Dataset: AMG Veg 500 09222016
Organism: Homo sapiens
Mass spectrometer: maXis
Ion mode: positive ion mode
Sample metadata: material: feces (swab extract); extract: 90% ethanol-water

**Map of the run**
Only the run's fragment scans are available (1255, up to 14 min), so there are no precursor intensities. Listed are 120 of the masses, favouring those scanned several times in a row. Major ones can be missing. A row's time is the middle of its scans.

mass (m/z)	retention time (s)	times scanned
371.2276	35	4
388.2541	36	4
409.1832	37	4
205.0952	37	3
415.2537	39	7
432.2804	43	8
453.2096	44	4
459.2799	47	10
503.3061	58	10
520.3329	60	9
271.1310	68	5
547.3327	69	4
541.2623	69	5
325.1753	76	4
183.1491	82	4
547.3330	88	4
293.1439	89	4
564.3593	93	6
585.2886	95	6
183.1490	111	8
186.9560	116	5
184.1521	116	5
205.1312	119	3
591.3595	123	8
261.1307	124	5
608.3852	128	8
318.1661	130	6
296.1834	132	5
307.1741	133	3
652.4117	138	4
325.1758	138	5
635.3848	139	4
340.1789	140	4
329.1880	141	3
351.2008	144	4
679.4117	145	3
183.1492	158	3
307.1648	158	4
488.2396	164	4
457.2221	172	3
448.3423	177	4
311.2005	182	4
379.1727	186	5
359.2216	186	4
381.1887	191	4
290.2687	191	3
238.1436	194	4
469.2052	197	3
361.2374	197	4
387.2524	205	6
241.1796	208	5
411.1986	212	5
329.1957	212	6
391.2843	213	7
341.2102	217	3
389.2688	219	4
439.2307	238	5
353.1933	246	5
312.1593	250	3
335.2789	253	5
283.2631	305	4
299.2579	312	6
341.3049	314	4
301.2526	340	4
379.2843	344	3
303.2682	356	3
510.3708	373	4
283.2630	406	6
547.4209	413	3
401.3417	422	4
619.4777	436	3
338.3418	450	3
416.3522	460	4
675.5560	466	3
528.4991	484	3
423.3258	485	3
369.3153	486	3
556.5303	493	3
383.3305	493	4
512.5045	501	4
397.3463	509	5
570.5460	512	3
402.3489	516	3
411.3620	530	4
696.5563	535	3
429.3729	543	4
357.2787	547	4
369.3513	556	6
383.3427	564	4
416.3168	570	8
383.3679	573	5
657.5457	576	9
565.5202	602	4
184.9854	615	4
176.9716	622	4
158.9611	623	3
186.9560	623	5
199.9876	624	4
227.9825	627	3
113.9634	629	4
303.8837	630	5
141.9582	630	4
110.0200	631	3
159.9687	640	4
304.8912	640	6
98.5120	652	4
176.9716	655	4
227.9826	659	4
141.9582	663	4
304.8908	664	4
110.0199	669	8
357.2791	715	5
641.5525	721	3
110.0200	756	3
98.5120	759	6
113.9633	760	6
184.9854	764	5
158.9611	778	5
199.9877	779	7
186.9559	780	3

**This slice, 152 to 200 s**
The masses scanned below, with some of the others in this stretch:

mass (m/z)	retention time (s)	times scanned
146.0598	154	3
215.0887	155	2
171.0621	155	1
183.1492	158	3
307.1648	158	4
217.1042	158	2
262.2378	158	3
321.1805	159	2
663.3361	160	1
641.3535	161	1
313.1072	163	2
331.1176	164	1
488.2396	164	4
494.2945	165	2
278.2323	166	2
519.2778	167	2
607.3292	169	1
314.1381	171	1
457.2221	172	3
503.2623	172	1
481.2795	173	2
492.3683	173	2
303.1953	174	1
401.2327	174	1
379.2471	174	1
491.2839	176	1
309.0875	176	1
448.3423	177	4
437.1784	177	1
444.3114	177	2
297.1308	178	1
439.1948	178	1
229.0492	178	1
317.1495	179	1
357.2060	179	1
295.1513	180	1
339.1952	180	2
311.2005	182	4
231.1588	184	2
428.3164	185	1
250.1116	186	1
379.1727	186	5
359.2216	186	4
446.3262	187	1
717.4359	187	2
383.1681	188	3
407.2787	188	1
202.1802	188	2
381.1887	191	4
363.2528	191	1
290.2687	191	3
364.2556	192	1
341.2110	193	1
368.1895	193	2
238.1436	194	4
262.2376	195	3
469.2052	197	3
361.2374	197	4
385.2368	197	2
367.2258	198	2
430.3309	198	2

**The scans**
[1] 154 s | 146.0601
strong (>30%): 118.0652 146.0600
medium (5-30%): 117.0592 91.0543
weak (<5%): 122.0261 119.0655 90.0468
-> Ion formula C9H8NO+; adduct and structure open.
Assigned peaks:
- 146.0600: C9H8NO+ (precursor)
- 118.0652: C8H8N+ (CO lost)
- 91.0543: C7H7+ (C2HNO lost)

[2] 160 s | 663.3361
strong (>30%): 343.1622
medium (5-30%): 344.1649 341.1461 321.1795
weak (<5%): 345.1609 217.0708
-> Best ion formula, uncertain: C34H48N4NaO8+.
Assigned peaks:
- 343.1622: C17H24N2NaO4+
- 341.1461: C17H22N2NaO4+
- 321.1795: C17H25N2O4+

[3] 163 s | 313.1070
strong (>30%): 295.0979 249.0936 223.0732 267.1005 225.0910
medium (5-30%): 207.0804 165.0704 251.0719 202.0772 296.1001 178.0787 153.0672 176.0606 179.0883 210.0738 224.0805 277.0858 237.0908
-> Likely formula C18H16O5 ([M+H]+, ion C18H17O5+).

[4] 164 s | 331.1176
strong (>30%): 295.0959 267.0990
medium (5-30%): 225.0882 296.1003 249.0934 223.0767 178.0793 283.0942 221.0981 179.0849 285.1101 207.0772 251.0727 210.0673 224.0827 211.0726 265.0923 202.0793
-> Ion formula C18H19O6+; adduct and structure open.

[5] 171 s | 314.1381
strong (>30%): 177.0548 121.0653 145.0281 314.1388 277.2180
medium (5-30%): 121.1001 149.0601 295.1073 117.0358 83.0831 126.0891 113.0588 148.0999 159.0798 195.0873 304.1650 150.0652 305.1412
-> feruloyltyramine, COc1cc(C=CC(=O)NCCc2ccc(O)cc2)ccc1O or a close isomer (C18H19NO4, [M+H]+).

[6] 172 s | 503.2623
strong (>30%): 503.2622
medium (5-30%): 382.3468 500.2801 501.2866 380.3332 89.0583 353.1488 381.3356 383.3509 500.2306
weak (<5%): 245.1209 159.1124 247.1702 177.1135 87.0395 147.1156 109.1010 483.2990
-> Small ions: 159.1124 C7H15N2O2+, 109.1010 C8H13+.

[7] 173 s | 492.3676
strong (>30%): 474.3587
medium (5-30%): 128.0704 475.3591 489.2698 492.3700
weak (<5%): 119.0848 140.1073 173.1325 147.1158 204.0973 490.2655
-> Likely formula C29H49NO5 ([M+H]+, ion C29H50NO5+).

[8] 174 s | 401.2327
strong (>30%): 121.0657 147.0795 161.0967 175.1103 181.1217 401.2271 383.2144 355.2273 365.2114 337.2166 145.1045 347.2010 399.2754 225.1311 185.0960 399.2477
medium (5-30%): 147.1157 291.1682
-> Neutral losses: 2 H2O to 365.2114, CH2O2 to 355.2273, 3 H2O to 347.2010, CH2O2 + H2O to 337.2166.

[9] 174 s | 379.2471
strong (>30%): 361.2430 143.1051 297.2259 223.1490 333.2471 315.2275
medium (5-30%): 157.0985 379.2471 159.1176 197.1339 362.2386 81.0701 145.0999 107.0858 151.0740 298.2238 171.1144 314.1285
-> Small ions: 81.0701 C6H9+.

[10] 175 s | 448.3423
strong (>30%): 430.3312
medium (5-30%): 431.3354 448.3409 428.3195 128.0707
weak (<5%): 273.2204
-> Ion formula C27H46NO4+; adduct and structure open. Class: Steroids and steroid derivatives.
Assigned peaks:
- 448.3409: C27H46NO4+ (precursor)
- 430.3312: C27H44NO3+ (H2O lost)
- 128.0707: C6H10NO2+

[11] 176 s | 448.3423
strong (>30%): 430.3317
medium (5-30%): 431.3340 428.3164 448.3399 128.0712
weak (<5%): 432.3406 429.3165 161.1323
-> Ion formula C27H46NO4+; adduct and structure open.
Assigned peaks:
- 448.3399: C27H46NO4+ (precursor)
- 430.3317: C27H44NO3+ (H2O lost)
- 128.0712: C6H10NO2+

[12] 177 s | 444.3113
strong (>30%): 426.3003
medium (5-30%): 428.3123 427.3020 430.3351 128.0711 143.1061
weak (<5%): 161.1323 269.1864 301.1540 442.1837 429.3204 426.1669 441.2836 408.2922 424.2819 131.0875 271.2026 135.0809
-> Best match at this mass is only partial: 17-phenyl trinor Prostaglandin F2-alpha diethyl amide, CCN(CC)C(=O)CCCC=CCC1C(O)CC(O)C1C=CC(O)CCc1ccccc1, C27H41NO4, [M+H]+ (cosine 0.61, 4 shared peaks). Candidate ion formulas, none certain: C27H42NO4+, score 0.55. If C27H42NO4+: fragments: 426.3003 C27H40NO3+, 161.1323 C12H17+, 143.1061 C8H15O2+, 128.0711 C6H10NO2+. Neutral losses: H2O to 426.3003.

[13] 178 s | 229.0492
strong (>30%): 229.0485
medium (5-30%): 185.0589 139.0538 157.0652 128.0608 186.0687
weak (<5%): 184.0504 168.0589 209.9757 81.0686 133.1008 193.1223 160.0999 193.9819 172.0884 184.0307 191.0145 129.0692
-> Ion formula C13H9O4+; adduct and structure open.
Assigned peaks:
- 229.0485: C13H9O4+ (precursor)
- 185.0589: C12H9O2+ (CO2 lost)
- 157.0652: C11H9O+ (C2O3 lost)
- 139.0538: C11H7+ (C2H2O4 lost)
- 129.0692: C10H9+ (C3O4 lost)
- 128.0608: C10H8+•
Structure candidates for C13H8O4 [M+H]+, most likely first:
- Urolithin, O=c1oc2cc(O)ccc2c2ccc(O)cc12: 26%
- benzo[g][1]benzofuran-2-yl hydrogen carbonate, O=C(O)Oc1cc2ccc3ccccc3c2o1: 9%
- 9-oxo-3aH-cyclopenta[b]chromene-7-carboxylic acid, O=C(O)c1ccc2c(c1)C(=O)C1=CC=CC1O2: 7%
- something else: 58%

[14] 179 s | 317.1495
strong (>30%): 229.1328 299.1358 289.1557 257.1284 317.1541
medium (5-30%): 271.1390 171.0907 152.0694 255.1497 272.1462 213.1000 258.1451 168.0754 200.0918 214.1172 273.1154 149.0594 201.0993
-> Likely formula C17H20N2O4 ([M+H]+, ion C17H21N2O4+).

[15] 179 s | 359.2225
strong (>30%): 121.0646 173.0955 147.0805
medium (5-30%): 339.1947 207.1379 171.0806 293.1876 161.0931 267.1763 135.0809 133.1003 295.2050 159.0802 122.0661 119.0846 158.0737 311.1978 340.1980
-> Likely formula C22H30O4 ([M+H]+, ion C22H31O4+).
Assigned peaks:
- 295.2050: C21H27O+ (CH2O2 + H2O lost)
- 207.1379: C13H19O2+ (C9H12O2 lost)
- 173.0955: C12H13O+ (C10H18O3 lost)
- 171.0806: C12H11O+ (C10H20O3 lost)
- 159.0802: C11H11O+
- 147.0805: C10H11O+
- 135.0809: C9H11O+
- 133.1003: C10H13+
- 121.0646: C8H9O+
- 119.0846: C9H11+
Structure candidates for C22H30O4 [M+H]+, most likely first:
- CC1CC2C3CCC4=CC(=O)C=CC4(C)C3CCC2(C)C1C(=O)C(O)O: 8%
- CC1CC2C3CCC4=CC(=O)C=CC4(C)C3CCC2(C)C1(O)C(=O)CO: 7%
- something else: 85%

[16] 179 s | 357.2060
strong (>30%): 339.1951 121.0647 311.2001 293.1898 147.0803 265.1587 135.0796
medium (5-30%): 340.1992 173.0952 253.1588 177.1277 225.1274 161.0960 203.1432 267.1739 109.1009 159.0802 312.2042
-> Ion formula C22H29O4+; adduct and structure open. Class: Steroids and steroid derivatives.
Assigned peaks:
- 339.1951: C22H27O3+ (H2O lost)
- 311.2001: C21H27O2+ (CH2O2 lost)
- 293.1898: C21H25O+ (CH2O2 + H2O lost)
- 267.1739: C19H23O+ (C3H6O3 lost)
- 265.1587: C19H21O+ (C3H8O3 lost)
- 253.1588: C18H21O+ (C4H8O3 lost)
- 225.1274: C16H17O+ (C6H12O3 lost)
- 203.1432: C14H19O+ (C8H10O3 lost)
- 177.1277: C12H17O+ (C10H12O3 lost)
- 173.0952: C12H13O+ (C10H16O3 lost)
- 161.0960: C11H13O+ (C11H16O3 lost)
- 159.0802: C11H11O+ (C11H18O3 lost)
- 147.0803: C10H11O+
- 135.0796: C9H11O+
- 121.0647: C8H9O+
- 109.1009: C8H13+

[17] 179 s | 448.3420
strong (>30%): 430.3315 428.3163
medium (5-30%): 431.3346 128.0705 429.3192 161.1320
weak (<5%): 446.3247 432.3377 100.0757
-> Ion formula C27H46NO4+; adduct and structure open.
Assigned peaks:
- 430.3315: C27H44NO3+ (H2O lost)
- 161.1320: C12H17+
- 128.0705: C6H10NO2+

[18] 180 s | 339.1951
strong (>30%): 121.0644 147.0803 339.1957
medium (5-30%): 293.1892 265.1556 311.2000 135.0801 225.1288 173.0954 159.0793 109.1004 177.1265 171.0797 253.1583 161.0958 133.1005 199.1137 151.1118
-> Ion formula C22H27O3+; adduct and structure open. Class: Steroids and steroid derivatives.
Assigned peaks:
- 339.1957: C22H27O3+ (precursor)
- 311.2000: C21H27O2+ (CO lost)
- 293.1892: C21H25O+ (CH2O2 lost)
- 253.1583: C18H21O+ (C4H6O2 lost)
- 177.1265: C12H17O+ (C10H10O2 lost)
- 173.0954: C12H13O+ (C10H14O2 lost)
- 171.0797: C12H11O+ (C10H16O2 lost)
- 161.0958: C11H13O+ (C11H14O2 lost)
- 159.0793: C11H11O+ (C11H16O2 lost)
- 151.1118: C10H15O+ (C12H12O2 lost)
- 147.0803: C10H11O+ (C12H16O2 lost)
- 135.0801: C9H11O+
- 133.1005: C10H13+
- 121.0644: C8H9O+
- 109.1004: C8H13+

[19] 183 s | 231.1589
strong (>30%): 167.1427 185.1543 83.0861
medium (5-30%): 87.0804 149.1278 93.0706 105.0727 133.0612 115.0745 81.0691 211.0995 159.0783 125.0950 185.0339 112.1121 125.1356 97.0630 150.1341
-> Likely formula C12H22O4 ([M+H]+, ion C12H23O4+).
Assigned peaks:
- 167.1427: C11H19O+ (CH2O2 + H2O lost)
- 125.0950: C8H13O+ (C4H10O3 lost)
- 115.0745: C6H11O2+ (C6H12O2 lost)
- 93.0706: C7H9+
- 87.0804: C5H11O+ (C7H12O3 lost)
- 83.0861: C6H11+ (C6H12O4 lost)
- 81.0691: C6H9+ (C6H14O4 lost)
Structure candidates for C12H22O4 [M+H]+, most likely first:
- Dodecanedioic acid, O=C(O)CCCCCCCCCCC(=O)O: 15%
- something else: 85%

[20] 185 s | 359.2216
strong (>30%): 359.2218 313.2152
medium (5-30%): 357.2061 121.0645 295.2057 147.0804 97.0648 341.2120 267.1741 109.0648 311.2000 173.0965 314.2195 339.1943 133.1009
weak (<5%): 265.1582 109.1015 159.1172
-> Ion formula C22H31O4+; adduct and structure open. Class: Steroids and steroid derivatives.
Assigned peaks:
- 359.2218: C22H31O4+ (precursor)
- 313.2152: C21H29O2+ (CH2O2 lost)
- 311.2000: C21H27O2+ (CH4O2 lost)
- 295.2057: C21H27O+ (CH2O2 + H2O lost)
- 267.1741: C19H23O+ (C3H8O3 lost)
- 265.1582: C19H21O+
- 173.0965: C12H13O+ (C10H18O3 lost)
- 159.1172: C12H15+
- 147.0804: C10H11O+
- 133.1009: C10H13+
- 121.0645: C8H9O+
- 109.1015: C8H13+
- 109.0648: C7H9O+
- 97.0648: C6H9O+

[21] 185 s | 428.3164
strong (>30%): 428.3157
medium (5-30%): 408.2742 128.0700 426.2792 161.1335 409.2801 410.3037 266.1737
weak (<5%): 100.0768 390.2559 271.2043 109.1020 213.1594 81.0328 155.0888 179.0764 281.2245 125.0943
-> Small ions: 128.0700 C6H10NO2+.

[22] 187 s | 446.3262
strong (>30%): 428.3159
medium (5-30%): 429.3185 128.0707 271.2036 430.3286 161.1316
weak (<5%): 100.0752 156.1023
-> Ion formula C27H44NO4+; adduct and structure open.
Assigned peaks:
- 428.3159: C27H42NO3+ (H2O lost)
- 161.1316: C12H17+
- 128.0707: C6H10NO2+

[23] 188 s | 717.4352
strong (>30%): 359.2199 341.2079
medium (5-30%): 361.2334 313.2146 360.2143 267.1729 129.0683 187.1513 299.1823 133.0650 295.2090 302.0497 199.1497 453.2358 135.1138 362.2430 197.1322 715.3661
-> Appears at about the same time as scan 15, and the two masses fit one molecule, C22H30O4, as [M+H]+ there and [2M+H]+ here. The ion is then C44H61O8+.
Assigned peaks:
- 359.2199: C22H31O4+
- 313.2146: C21H29O2+
- 267.1729: C19H23O+
- 197.1322: C15H17+
- 133.0650: C9H9O+

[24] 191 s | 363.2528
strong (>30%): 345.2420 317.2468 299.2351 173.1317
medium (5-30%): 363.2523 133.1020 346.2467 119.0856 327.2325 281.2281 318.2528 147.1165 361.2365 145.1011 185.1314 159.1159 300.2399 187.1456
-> Likely formula C22H34O4 ([M+H]+, ion C22H35O4+).
Assigned peaks:
- 363.2523: C22H35O4+ (precursor)
- 345.2420: C22H33O3+ (H2O lost)
- 317.2468: C21H33O2+ (CH2O2 lost)
- 185.1314: C14H17+ (C8H18O4 lost)
- 173.1317: C13H17+ (C9H18O4 lost)
- 159.1159: C12H15+
- 147.1165: C11H15+
- 145.1011: C11H13+
- 119.0856: C9H11+

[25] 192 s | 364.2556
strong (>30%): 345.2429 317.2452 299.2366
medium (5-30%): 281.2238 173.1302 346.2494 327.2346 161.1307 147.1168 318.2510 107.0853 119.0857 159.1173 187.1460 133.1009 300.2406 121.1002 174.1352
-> Ion formula C22H35O4+; adduct and structure open. What was isolated is the M+1 isotope of that ion.

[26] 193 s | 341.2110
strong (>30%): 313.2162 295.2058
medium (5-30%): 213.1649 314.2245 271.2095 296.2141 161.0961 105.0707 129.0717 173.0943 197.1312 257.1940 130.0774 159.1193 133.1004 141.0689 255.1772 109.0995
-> Ion formula C22H29O3+; adduct and structure open.
Assigned peaks:
- 313.2162: C21H29O2+ (CO lost)
- 295.2058: C21H27O+ (CH2O2 lost)
- 197.1312: C15H17+ (C7H12O3 lost)
- 161.0961: C11H13O+ (C11H16O2 lost)
- 141.0689: C11H9+
- 133.1004: C10H13+
- 130.0774: C10H10+•

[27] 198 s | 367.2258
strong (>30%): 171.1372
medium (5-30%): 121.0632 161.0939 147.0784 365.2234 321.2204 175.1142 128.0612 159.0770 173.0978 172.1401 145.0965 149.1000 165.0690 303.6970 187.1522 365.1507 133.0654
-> Best ion formula, uncertain: C24H31O3+. This ion alone may not settle the call.
Assigned peaks:
- 321.2204: C23H29O+ (CH2O2 lost)
- 171.1372: C10H19O2+ (C14H12O lost)
- 165.0690: C13H9+
- 133.0654: C9H9O+
- 128.0612: C10H8+•

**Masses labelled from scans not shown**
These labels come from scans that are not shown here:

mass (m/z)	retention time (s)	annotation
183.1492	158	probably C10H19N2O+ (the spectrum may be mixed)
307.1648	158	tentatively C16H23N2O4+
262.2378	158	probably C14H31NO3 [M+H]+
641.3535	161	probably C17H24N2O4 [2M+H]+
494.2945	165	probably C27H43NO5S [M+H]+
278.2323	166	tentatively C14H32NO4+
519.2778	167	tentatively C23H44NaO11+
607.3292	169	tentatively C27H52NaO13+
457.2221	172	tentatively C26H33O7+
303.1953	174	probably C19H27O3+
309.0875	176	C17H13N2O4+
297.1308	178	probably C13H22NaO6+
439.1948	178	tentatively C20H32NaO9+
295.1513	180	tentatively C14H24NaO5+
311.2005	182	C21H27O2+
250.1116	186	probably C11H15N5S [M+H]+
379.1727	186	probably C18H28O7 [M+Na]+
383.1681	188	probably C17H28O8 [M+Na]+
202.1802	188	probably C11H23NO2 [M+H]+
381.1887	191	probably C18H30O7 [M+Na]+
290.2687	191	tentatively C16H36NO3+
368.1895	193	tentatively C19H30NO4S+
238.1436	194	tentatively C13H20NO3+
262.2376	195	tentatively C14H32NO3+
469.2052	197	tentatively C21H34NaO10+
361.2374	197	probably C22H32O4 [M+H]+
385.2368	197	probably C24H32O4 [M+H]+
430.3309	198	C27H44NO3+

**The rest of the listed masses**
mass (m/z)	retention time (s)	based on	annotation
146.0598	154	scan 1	C9H8NO+
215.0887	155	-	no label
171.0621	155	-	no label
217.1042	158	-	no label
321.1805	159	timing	probably [M+H]+ of the molecule that gives 641.3535 (C17H24N2O4)
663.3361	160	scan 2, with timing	probably [2M+Na]+ of the molecule that gives 641.3535 (C17H24N2O4)
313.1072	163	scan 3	probably C18H16O5 [M+H]+
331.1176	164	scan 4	probably C18H19O6+
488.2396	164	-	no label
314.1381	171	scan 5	likely feruloyltyramine or an isomer, C18H19NO4 [M+H]+
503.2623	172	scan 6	no label
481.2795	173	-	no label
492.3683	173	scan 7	probably C29H49NO5 [M+H]+
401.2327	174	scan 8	no label
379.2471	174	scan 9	no label
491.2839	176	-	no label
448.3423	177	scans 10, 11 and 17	C27H46NO4+
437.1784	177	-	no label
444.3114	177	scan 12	no label
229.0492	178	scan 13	C13H9O4+
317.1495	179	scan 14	probably C17H20N2O4 [M+H]+
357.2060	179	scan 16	C22H29O4+
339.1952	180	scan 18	C22H27O3+
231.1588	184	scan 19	probably C12H22O4 [M+H]+
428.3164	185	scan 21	no label
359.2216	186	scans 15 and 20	probably C22H30O4 [M+H]+
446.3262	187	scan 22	C27H44NO4+
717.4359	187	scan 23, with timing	probably [2M+H]+ of the molecule that gives 359.2216 (C22H30O4)
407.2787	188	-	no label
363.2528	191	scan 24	probably C22H34O4 [M+H]+
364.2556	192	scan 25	perhaps an isotope peak of C22H35O4+
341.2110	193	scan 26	C22H29O3+
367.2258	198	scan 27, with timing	probably [M+H-H2O]+ of the molecule that gives 385.2368 (C24H32O4)

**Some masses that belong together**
- At 161 s, 3 masses probably come from one molecule, C17H24N2O4: 641.3535 [2M+H]+, 321.1805 [M+H]+ and 663.3361 [2M+Na]+.
- At 186 s, 2 masses probably come from one molecule, C22H30O4: 359.2216 [M+H]+ and 717.4359 [2M+H]+.
- At 197 s, 2 masses probably come from one molecule, C24H32O4: 385.2368 [M+H]+ and 367.2258 [M+H-H2O]+.